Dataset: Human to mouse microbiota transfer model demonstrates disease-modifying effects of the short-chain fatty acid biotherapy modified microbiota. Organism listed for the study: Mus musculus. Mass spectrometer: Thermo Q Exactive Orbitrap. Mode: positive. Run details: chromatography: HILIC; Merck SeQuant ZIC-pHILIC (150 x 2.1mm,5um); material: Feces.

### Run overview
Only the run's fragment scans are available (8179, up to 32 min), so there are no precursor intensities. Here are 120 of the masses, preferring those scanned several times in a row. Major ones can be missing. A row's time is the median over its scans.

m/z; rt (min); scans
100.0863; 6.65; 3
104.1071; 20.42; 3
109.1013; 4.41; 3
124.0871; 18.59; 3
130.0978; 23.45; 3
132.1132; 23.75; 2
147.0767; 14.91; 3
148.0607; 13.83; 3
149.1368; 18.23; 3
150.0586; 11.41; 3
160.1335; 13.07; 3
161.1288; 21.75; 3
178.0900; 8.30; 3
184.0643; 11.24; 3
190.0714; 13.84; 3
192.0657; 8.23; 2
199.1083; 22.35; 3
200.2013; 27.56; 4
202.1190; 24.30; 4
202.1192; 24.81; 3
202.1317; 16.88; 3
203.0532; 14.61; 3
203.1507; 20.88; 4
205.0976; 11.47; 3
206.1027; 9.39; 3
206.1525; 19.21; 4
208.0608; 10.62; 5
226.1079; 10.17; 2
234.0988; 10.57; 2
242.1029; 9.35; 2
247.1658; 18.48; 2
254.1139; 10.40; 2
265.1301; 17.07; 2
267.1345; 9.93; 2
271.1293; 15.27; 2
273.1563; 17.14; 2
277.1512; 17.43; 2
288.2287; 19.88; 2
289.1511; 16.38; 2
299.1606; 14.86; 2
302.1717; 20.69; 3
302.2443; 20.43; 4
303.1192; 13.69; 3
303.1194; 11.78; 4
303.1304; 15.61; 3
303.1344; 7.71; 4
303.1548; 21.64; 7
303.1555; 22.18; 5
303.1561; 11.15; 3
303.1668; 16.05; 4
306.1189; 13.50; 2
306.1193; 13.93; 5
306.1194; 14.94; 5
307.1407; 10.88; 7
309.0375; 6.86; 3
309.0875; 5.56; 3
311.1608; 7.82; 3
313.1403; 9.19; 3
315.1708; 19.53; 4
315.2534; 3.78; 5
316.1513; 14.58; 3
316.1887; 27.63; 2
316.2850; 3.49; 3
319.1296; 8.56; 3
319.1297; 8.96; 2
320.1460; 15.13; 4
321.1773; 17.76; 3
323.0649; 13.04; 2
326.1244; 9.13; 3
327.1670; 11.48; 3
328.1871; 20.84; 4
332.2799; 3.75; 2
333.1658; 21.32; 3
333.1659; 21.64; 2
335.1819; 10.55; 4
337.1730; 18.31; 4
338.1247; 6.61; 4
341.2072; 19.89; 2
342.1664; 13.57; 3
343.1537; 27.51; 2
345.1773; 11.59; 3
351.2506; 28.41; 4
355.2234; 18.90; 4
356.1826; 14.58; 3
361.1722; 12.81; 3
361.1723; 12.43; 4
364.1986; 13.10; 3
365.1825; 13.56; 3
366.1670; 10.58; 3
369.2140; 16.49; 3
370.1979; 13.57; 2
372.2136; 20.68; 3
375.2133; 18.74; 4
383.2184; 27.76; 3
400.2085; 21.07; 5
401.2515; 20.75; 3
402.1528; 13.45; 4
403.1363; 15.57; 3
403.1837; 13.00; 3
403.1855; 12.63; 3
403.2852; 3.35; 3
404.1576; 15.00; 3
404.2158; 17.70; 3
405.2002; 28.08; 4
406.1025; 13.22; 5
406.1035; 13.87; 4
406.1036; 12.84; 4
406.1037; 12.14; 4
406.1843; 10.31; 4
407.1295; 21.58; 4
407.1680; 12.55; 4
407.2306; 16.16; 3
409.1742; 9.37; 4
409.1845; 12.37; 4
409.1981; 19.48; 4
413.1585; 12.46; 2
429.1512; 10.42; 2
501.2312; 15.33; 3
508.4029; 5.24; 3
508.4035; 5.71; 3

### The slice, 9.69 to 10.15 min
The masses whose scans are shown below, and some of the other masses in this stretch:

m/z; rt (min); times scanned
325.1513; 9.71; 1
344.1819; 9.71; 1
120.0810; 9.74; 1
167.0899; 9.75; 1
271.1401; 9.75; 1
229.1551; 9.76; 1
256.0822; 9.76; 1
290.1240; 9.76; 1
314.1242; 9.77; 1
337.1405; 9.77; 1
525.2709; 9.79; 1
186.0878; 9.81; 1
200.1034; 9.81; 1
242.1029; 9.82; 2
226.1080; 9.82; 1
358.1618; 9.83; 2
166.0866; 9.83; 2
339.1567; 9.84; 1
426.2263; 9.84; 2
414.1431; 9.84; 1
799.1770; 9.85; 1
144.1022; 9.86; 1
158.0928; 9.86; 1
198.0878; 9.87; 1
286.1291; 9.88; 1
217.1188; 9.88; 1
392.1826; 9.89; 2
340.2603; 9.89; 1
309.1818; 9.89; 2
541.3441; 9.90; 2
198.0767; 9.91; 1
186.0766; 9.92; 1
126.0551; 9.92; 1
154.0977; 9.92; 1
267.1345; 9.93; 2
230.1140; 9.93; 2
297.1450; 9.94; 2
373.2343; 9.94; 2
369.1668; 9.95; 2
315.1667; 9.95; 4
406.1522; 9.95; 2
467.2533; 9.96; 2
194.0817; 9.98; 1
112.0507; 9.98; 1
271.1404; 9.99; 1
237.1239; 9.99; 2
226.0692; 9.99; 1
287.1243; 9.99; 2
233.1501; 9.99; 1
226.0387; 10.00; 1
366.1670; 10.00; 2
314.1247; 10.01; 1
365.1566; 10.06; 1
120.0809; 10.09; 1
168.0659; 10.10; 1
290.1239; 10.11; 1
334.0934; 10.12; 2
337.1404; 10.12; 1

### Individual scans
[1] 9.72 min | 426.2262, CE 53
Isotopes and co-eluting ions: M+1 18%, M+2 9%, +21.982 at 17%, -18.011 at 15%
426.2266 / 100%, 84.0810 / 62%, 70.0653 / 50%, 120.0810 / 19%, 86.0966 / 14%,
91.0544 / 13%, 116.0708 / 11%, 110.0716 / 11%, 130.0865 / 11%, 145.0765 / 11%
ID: Fragments with one fitting formula: 145.0765 C9H9N2+, 130.0865 C6H12NO2+, 120.0810 C8H10N+, 116.0708 C5H10NO2+, 110.0716 C5H8N3+, 91.0544 C7H7+, 86.0966 C5H12N+, 84.0810 C5H10N+, 70.0653 C4H8N+.

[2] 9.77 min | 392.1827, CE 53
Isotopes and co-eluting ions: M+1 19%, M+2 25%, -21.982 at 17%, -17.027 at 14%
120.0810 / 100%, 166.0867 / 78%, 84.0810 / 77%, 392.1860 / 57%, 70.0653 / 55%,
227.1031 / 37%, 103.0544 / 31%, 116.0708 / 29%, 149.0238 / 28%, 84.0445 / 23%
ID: Formula candidates: C19H26N3O6+, score 0.64. Top candidate: [M+H]+ of C19H25N3O6. Assuming C19H26N3O6+: fragment formulas: 227.1031 C10H15N2O4+, 166.0867 C9H12NO2+, 149.0238 C8H5O3+, 120.0810 C8H10N+, 116.0708 C5H10NO2+, 103.0544 C8H7+, 84.0810 C5H10N+, 84.0445 C4H6NO+, 70.0653 C4H8N+.

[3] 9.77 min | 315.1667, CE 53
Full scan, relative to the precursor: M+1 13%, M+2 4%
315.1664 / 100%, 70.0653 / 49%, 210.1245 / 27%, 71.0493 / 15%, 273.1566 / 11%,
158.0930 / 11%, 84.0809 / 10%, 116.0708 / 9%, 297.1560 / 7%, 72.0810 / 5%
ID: Ion formula C13H23N4O5+; adduct and structure open. Confidence 0.93. Class: Carboxylic acids and derivatives.
Peaks:
315.1664 C13H23N4O5+ (precursor)
297.1560 C13H21N4O4+ (H2O lost)
273.1566 C11H21N4O4+ (C2H2O lost)
210.1245 C10H16N3O2+
158.0930 C6H12N3O2+
116.0708 C5H10NO2+
84.0809 C5H10N+
72.0810 C4H10N+
71.0493 C4H7O+
70.0653 C4H8N+

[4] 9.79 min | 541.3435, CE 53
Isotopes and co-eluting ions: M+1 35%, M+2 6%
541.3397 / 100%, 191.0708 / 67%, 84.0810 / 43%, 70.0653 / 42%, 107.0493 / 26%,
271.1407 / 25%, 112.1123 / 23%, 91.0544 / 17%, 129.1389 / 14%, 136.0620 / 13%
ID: Fragments with one fitting formula: 136.0620 C5H6N5+, 129.1389 C7H17N2+, 112.1123 C7H14N+, 107.0493 C7H7O+, 91.0544 C7H7+, 84.0810 C5H10N+, 70.0653 C4H8N+.

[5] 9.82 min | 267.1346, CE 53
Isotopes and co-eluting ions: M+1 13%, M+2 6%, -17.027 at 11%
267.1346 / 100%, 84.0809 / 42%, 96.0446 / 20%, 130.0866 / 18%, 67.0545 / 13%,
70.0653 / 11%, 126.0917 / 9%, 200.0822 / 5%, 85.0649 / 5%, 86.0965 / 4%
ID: Likely formula C13H18N2O4 ([M+H]+, ion C13H19N2O4+). Confidence 0.73.
Peaks:
267.1346 C13H19N2O4+ (precursor)
130.0866 C6H12NO2+
126.0917 C7H12NO+
96.0446 C5H6NO+
86.0965 C5H12N+
85.0649 C5H9O+
84.0809 C5H10N+
70.0653 C4H8N+
67.0545 C5H7+

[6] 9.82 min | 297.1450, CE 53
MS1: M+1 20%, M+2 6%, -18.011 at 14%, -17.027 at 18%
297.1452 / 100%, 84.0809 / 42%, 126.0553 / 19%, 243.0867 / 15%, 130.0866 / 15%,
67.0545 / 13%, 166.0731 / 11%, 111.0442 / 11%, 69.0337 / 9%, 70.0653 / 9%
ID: Likely formula C14H20N2O5 ([M+H]+, ion C14H21N2O5+). Confidence 0.84.
Peaks:
297.1452 C14H21N2O5+ (precursor)
166.0731 C8H10N2O2+•
130.0866 C6H12NO2+
126.0553 C6H8NO2+
111.0442 C6H7O2+
84.0809 C5H10N+
70.0653 C4H8N+
69.0337 C4H5O+
67.0545 C5H7+

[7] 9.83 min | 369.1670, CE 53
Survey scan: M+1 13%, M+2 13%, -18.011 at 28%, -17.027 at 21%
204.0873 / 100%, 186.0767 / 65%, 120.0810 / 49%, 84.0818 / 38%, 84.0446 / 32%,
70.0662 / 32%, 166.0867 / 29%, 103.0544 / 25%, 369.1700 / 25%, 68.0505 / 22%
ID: Mass differences fit C8H13NO5 to 166.0867. Fragments with one fitting formula: 166.0867 C9H12NO2+, 120.0810 C8H10N+, 103.0544 C8H7+, 84.0446 C4H6NO+. Formula candidates: C17H25N2O7+, score 0.16.

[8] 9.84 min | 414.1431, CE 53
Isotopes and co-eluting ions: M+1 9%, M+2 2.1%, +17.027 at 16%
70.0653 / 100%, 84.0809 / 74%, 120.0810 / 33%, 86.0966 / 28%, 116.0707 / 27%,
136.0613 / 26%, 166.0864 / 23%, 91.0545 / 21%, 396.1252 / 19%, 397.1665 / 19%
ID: Fragments with one fitting formula: 120.0810 C8H10N+, 116.0707 C5H10NO2+, 91.0545 C7H7+, 86.0966 C5H12N+, 84.0809 C5H10N+, 70.0653 C4H8N+. Formula candidates: C22H21N3NaO4+, score 0.16.

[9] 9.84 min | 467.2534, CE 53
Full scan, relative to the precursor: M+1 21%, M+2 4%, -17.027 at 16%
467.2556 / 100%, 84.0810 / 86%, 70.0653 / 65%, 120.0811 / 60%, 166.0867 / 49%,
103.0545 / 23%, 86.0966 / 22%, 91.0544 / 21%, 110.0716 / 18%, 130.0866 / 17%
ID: Fragments with one fitting formula: 166.0867 C9H12NO2+, 130.0866 C6H12NO2+, 120.0811 C8H10N+, 110.0716 C5H8N3+, 103.0545 C8H7+, 91.0544 C7H7+, 86.0966 C5H12N+, 84.0810 C5H10N+, 70.0653 C4H8N+. Formula candidates: C21H36N6O4P+, score 0.08.

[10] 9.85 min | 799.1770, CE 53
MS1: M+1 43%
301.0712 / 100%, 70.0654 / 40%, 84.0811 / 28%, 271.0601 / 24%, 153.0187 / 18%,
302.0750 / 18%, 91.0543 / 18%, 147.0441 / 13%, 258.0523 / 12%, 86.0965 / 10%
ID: Fragments with one fitting formula: 91.0543 C7H7+, 86.0965 C5H12N+, 84.0811 C5H10N+, 70.0654 C4H8N+.

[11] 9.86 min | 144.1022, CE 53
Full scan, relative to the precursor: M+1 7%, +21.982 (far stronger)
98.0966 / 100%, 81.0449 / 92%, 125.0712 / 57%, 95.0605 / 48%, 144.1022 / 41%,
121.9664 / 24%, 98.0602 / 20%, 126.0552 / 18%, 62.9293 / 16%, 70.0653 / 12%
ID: Ion formula C7H14NO2+; adduct and structure open.

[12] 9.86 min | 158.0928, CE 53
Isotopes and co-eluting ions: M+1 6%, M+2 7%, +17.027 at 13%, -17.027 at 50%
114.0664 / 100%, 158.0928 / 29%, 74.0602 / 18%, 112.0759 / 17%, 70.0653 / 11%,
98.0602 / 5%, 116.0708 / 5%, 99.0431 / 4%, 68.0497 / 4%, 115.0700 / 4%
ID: Best ion formula, uncertain: C6H12N3O2+. Confidence 0.57.
Peaks:
158.0928 C6H12N3O2+ (precursor)
114.0664 C4H8N3O+ (C2H4O lost)
98.0602 C5H8NO+ (CH4N2O lost)
74.0602 C3H8NO+ (C3H4N2O lost)
70.0653 C4H8N+ (C2H4N2O2 lost)
68.0497 C4H6N+ (C2H6N2O2 lost)

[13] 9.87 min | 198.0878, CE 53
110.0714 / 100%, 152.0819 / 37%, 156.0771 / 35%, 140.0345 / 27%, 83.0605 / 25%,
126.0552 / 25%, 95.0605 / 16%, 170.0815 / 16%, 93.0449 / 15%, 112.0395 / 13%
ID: Level 3: C8H11N3O3 | [M+H]+ | N-Acetylhistidine or isomer | CC(=O)NC(Cc1cnc[nH]1)C(=O)O.
Peaks:
156.0771 C6H10N3O2+ (C2H2O lost)
152.0819 C7H10N3O+ (CH2O2 lost)
110.0714 C5H8N3+ (C3H4O3 lost)
95.0605 C5H7N2+
93.0449 C5H5N2+
83.0605 C4H7N2+

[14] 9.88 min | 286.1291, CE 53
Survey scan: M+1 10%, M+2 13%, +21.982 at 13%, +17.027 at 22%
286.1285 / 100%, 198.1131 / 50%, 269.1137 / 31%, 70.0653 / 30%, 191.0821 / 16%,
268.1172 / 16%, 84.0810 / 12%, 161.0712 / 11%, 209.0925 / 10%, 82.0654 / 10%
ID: Best ion formula, uncertain: C13H20NO6+. This spectrum alone may not be enough to confirm it. Confidence 0.68.
Ranked candidates for C13H19NO6 [M+H]+:
OCC1OC(OCCc2ccccn2)C(O)C(O)C1O (in silico), p=0.12
other, p=0.88
Peaks:
286.1285 C13H20NO6+ (precursor)
198.1131 C10H16NO3+ (C3H4O3 lost)
84.0810 C5H10N+
82.0654 C5H8N+
70.0653 C4H8N+

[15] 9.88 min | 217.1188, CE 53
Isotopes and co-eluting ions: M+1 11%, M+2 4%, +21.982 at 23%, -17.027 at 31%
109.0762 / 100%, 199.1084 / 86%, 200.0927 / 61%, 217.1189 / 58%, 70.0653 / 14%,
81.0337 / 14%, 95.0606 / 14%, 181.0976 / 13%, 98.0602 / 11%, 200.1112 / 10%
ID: Likely formula C9H16N2O4 ([M+H]+, ion C9H17N2O4+). Confidence 0.84.
Peaks:
217.1189 C9H17N2O4+ (precursor)
200.0927 C9H14NO4+ (NH3 lost)
199.1084 C9H15N2O3+ (H2O lost)
181.0976 C9H13N2O2+ (2 H2O lost)
109.0762 C6H9N2+
98.0602 C5H8NO+
95.0606 C5H7N2+
81.0337 C5H5O+
70.0653 C4H8N+

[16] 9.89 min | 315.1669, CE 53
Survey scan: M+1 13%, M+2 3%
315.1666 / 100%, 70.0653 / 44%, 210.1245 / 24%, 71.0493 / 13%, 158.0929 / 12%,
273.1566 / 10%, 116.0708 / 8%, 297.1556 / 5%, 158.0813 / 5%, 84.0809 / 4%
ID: Ion formula C13H23N4O5+; adduct and structure open. Confidence 0.93. Class: Carboxylic acids and derivatives.
Peaks:
315.1666 C13H23N4O5+ (precursor)
297.1556 C13H21N4O4+ (H2O lost)
273.1566 C11H21N4O4+ (C2H2O lost)
210.1245 C10H16N3O2+
158.0929 C6H12N3O2+
158.0813 C7H12NO3+
116.0708 C5H10NO2+
84.0809 C5H10N+
71.0493 C4H7O+
70.0653 C4H8N+

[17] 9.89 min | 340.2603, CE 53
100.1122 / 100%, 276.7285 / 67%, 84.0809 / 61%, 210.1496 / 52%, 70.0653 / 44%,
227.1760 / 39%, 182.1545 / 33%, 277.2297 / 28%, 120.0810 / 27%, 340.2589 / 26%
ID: Fragments with one fitting formula: 120.0810 C8H10N+, 100.1122 C6H14N+, 84.0809 C5H10N+, 70.0653 C4H8N+. The spectrum may be mixed.

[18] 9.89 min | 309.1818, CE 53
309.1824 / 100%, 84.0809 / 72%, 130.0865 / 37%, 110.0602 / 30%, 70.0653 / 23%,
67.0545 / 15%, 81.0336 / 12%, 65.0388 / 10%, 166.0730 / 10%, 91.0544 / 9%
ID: Best ion formula, uncertain: C16H25N2O4+. This spectrum alone may not be enough to confirm it. Confidence 0.74. The spectrum may be mixed.
Peaks:
309.1824 C16H25N2O4+ (precursor)
130.0865 C6H12NO2+
110.0602 C6H8NO+
91.0544 C7H7+
84.0809 C5H10N+
81.0336 C5H5O+
70.0653 C4H8N+
67.0545 C5H7+
65.0388 C5H5+

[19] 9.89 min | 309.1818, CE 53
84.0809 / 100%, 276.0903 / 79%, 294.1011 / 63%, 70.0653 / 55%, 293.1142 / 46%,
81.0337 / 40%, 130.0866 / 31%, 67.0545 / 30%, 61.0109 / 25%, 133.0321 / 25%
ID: Best ion formula, uncertain: C16H25N2O4+. This spectrum alone may not be enough to confirm it. Confidence 0.68. The spectrum may be mixed.
Peaks:
130.0866 C6H12NO2+
84.0809 C5H10N+
81.0337 C5H5O+
70.0653 C4H8N+
67.0545 C5H7+

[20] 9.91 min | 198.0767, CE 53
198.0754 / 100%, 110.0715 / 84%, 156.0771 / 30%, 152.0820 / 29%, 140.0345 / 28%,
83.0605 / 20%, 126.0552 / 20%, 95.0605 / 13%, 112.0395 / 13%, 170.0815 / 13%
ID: Best ion formula, uncertain: C9H12NO4+. This spectrum alone may not be enough to confirm it. The spectrum may be mixed.

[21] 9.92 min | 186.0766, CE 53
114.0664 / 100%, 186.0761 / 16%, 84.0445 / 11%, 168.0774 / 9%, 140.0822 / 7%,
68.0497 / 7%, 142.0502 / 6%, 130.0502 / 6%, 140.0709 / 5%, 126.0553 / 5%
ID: Best ion formula, uncertain: C8H12NO4+. The spectrum may be mixed.

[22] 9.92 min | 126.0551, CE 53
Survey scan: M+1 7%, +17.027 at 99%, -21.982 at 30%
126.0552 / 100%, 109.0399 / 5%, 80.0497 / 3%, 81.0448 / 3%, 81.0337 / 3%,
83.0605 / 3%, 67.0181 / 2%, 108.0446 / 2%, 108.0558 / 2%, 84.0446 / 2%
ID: Likely formula C6H7NO2 ([M+H]+, ion C6H8NO2+). Confidence 0.95.
Peaks:
126.0552 C6H8NO2+ (precursor)
108.0446 C6H6NO+ (H2O lost)
84.0446 C4H6NO+ (C2H2O lost)
81.0337 C5H5O+ (CH3NO lost)
80.0497 C5H6N+ (CH2O2 lost)
67.0181 C4H3O+ (C2H5NO lost)

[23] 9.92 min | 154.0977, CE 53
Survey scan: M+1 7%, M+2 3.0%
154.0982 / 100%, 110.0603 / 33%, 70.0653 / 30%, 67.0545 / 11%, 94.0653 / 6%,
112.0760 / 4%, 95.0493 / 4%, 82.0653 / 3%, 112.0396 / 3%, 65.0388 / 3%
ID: Ion formula C7H12N3O+; adduct and structure open. Confidence 0.92.
Peaks:
154.0982 C7H12N3O+ (precursor)
112.0760 C6H10NO+ (CH2N2 lost)
110.0603 C6H8NO+ (CH4N2 lost)
95.0493 C6H7O+ (CH5N3 lost)
94.0653 C6H8N+ (CH4N2O lost)
82.0653 C5H8N+ (C2H4N2O lost)
70.0653 C4H8N+ (C3H4N2O lost)
67.0545 C5H7+ (C2H5N3O lost)
65.0388 C5H5+ (C2H7N3O lost)

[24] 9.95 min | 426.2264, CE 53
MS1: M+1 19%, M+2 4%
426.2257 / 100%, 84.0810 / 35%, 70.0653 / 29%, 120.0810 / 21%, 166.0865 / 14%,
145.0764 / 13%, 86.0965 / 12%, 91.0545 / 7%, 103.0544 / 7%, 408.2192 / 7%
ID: Fragments with one fitting formula: 145.0764 C9H9N2+, 120.0810 C8H10N+, 103.0544 C8H7+, 91.0545 C7H7+, 86.0965 C5H12N+, 84.0810 C5H10N+, 70.0653 C4H8N+.

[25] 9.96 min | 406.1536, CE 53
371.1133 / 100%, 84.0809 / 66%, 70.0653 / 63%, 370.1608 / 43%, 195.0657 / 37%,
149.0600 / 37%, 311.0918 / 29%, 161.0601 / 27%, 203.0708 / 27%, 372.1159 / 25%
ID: Fragments with one fitting formula: 84.0809 C5H10N+, 70.0653 C4H8N+. The spectrum may be mixed.

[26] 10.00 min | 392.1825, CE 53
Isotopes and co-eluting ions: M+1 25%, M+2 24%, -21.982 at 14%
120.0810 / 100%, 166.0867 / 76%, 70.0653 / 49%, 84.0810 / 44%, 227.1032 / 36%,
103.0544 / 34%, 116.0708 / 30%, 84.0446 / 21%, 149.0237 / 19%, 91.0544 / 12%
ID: Likely formula C19H25N3O6 ([M+H]+, ion C19H26N3O6+). Confidence 0.94.
Ranked candidates for C19H25N3O6 [M+H]+:
Glu-Phe-Pro, NC(CCC(=O)O)C(=O)NC(Cc1ccccc1)C(=O)N1CCCC1C(=O)O, p=0.10
other, p=0.90
Peaks:
227.1032 C10H15N2O4+
166.0867 C9H12NO2+
149.0237 C8H5O3+
120.0810 C8H10N+
116.0708 C5H10NO2+
103.0544 C8H7+
91.0544 C7H7+
84.0810 C5H10N+
84.0446 C4H6NO+
70.0653 C4H8N+

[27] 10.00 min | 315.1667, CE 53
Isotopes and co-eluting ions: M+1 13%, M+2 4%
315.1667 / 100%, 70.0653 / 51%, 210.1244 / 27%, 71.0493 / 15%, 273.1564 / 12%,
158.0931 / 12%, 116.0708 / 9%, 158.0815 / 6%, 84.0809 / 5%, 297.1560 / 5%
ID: Ion formula C13H23N4O5+; adduct and structure open. Confidence 0.93. Class: Carboxylic acids and derivatives.
Peaks:
315.1667 C13H23N4O5+ (precursor)
297.1560 C13H21N4O4+ (H2O lost)
273.1564 C11H21N4O4+ (C2H2O lost)
210.1244 C10H16N3O2+
158.0931 C6H12N3O2+
158.0815 C7H12NO3+
116.0708 C5H10NO2+
84.0809 C5H10N+
71.0493 C4H7O+
70.0653 C4H8N+

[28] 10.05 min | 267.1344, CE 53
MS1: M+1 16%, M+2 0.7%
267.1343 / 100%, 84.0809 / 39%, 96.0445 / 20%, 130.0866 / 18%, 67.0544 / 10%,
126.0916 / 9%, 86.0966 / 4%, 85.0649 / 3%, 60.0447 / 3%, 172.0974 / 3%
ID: Likely formula C13H18N2O4 ([M+H]+, ion C13H19N2O4+). Confidence 0.72. Class: Carboxylic acids and derivatives.
Ranked candidates for C13H18N2O4 [M+H]+:
CC(=O)NC(CCCCn1ccc(=O)cc1)C(=O)O (in silico), p=0.12
CC(=O)NC(CCCC[n+]1cccc(O)c1)C(=O)[O-] (in silico), p=0.03
other, p=0.85
Peaks:
267.1343 C13H19N2O4+ (precursor)
172.0974 C8H14NO3+ (C5H5NO lost)
130.0866 C6H12NO2+
126.0916 C7H12NO+
96.0445 C5H6NO+
86.0966 C5H12N+
85.0649 C5H9O+
84.0809 C5H10N+
67.0544 C5H7+
60.0447 C2H6NO+

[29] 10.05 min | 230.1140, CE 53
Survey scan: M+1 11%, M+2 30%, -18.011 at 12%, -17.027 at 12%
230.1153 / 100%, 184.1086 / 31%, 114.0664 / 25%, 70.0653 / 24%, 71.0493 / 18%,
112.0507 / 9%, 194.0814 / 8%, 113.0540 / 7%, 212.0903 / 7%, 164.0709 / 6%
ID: Ion formula C9H16N3O4+; adduct and structure open. Confidence 1.00.
Peaks:
230.1153 C9H16N3O4+ (precursor)
184.1086 C8H14N3O2+ (CH2O2 lost)
114.0664 C4H8N3O+
112.0507 C4H6N3O+
71.0493 C4H7O+
70.0653 C4H8N+

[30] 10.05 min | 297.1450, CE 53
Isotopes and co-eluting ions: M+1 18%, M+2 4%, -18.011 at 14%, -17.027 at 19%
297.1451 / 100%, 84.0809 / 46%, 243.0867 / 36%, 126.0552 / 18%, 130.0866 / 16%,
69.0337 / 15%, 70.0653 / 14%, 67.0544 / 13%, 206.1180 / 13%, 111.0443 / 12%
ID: Ion formula C14H21N2O5+; adduct and structure open. Confidence 0.95.
Peaks:
297.1451 C14H21N2O5+ (precursor)
206.1180 C12H16NO2+ (C2H5NO3 lost)
130.0866 C6H12NO2+
126.0552 C6H8NO2+
111.0443 C6H7O2+
84.0809 C5H10N+
70.0653 C4H8N+
69.0337 C4H5O+
67.0544 C5H7+

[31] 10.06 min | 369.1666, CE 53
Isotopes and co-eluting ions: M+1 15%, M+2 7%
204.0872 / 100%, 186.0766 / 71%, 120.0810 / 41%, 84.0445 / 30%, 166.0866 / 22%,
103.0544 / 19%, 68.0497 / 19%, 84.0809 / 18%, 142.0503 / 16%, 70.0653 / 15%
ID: Best ion formula, uncertain: C17H25N2O7+. This spectrum alone may not be enough to confirm it. Confidence 0.63.
Peaks:
204.0872 C8H14NO5+
186.0766 C8H12NO4+
166.0866 C9H12NO2+
142.0503 C6H8NO3+
120.0810 C8H10N+
103.0544 C8H7+
84.0809 C5H10N+
84.0445 C4H6NO+
70.0653 C4H8N+
68.0497 C4H6N+

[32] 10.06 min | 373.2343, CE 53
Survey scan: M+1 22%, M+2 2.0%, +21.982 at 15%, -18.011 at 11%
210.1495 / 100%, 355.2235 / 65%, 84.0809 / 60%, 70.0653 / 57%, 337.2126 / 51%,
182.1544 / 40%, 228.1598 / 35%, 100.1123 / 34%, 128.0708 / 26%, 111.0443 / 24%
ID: Likely formula C18H32N2O6 ([M+H]+, ion C18H33N2O6+). Confidence 0.80.
Ranked candidates for C18H32N2O6 [M+H]+:
O=C(O)CCCCC(=O)NCCCCCCNC(=O)CCCCC(=O)O, p=0.26
other, p=0.74
Peaks:
355.2235 C18H31N2O5+ (H2O lost)
337.2126 C18H29N2O4+ (2 H2O lost)
228.1598 C12H22NO3+
210.1495 C12H20NO2+
182.1544 C11H20NO+
128.0708 C6H10NO2+
111.0443 C6H7O2+
100.1123 C6H14N+
84.0809 C5H10N+
70.0653 C4H8N+

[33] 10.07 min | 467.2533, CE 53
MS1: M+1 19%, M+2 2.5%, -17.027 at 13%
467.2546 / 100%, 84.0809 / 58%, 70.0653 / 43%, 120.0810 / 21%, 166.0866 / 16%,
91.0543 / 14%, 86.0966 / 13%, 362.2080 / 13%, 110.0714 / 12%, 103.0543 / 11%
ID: Fragments with one fitting formula: 166.0866 C9H12NO2+, 120.0810 C8H10N+, 110.0714 C5H8N3+, 103.0543 C8H7+, 91.0543 C7H7+, 86.0966 C5H12N+, 84.0809 C5H10N+, 70.0653 C4H8N+.

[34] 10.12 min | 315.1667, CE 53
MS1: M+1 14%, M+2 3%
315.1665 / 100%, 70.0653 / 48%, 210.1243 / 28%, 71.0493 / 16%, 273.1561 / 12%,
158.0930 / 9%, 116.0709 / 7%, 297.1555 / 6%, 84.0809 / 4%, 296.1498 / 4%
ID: Ion formula C13H23N4O5+; adduct and structure open. Confidence 0.93.
Peaks:
315.1665 C13H23N4O5+ (precursor)
297.1555 C13H21N4O4+ (H2O lost)
273.1561 C11H21N4O4+ (C2H2O lost)
210.1243 C10H16N3O2+
158.0930 C6H12N3O2+
116.0709 C5H10NO2+
84.0809 C5H10N+
71.0493 C4H7O+
70.0653 C4H8N+

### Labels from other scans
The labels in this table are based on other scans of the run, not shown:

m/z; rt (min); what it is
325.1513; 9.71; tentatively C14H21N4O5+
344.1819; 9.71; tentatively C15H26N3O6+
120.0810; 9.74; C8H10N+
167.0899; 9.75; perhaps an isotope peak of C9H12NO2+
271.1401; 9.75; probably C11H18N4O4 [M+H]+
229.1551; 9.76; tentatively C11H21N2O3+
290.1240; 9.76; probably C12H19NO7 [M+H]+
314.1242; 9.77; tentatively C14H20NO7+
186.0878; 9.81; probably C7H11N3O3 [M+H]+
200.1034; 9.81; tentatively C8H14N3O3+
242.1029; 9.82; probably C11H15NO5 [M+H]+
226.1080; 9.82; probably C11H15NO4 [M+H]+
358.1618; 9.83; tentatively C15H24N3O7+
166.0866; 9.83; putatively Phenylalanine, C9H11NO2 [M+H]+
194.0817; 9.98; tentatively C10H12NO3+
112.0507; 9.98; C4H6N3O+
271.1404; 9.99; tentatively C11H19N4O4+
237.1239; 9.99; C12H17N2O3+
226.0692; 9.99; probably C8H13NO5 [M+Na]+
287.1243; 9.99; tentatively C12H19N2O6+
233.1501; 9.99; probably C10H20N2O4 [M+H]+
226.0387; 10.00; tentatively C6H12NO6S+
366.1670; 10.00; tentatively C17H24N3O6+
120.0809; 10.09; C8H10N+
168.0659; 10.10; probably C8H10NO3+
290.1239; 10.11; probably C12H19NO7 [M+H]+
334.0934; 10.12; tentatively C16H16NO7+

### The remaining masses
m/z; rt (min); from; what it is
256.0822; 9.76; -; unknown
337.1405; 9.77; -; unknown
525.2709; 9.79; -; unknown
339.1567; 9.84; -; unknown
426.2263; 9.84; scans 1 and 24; unknown
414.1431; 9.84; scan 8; unknown
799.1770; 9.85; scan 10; unknown
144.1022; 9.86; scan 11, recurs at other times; probably C7H14NO2+ (perhaps background, or a peak's tail)
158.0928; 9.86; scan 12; tentatively C6H12N3O2+
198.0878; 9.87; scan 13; tentatively N-Acetylhistidine or an isomer, C8H11N3O3 [M+H]+
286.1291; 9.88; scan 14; tentatively C13H20NO6+
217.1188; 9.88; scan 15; probably C9H16N2O4 [M+H]+
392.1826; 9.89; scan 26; probably C19H25N3O6 [M+H]+
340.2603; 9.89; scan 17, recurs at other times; unknown (perhaps background, or a peak's tail)
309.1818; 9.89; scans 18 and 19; tentatively C16H25N2O4+ (the spectrum may be mixed)
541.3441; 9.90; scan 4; unknown
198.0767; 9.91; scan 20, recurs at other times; tentatively C9H12NO4+ (the spectrum may be mixed) (perhaps background, or a peak's tail)
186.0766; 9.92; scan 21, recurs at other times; tentatively C8H12NO4+ (the spectrum may be mixed) (perhaps background, or a peak's tail)
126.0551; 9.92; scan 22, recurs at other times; probably C6H7NO2 [M+H]+ (perhaps background, or a peak's tail)
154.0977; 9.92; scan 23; C7H12N3O+
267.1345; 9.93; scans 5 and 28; probably C13H18N2O4 [M+H]+
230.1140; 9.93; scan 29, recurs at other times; C9H16N3O4+ (perhaps background, or a peak's tail)
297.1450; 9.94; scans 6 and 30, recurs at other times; probably C14H20N2O5 [M+H]+ (perhaps background, or a peak's tail)
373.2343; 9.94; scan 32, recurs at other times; probably C18H32N2O6 [M+H]+ (perhaps background, or a peak's tail)
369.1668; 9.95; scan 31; tentatively C17H25N2O7+
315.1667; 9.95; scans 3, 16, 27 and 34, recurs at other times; C13H23N4O5+ (perhaps background, or a peak's tail)
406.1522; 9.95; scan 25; unknown
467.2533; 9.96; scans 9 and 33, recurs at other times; unknown (perhaps background, or a peak's tail)
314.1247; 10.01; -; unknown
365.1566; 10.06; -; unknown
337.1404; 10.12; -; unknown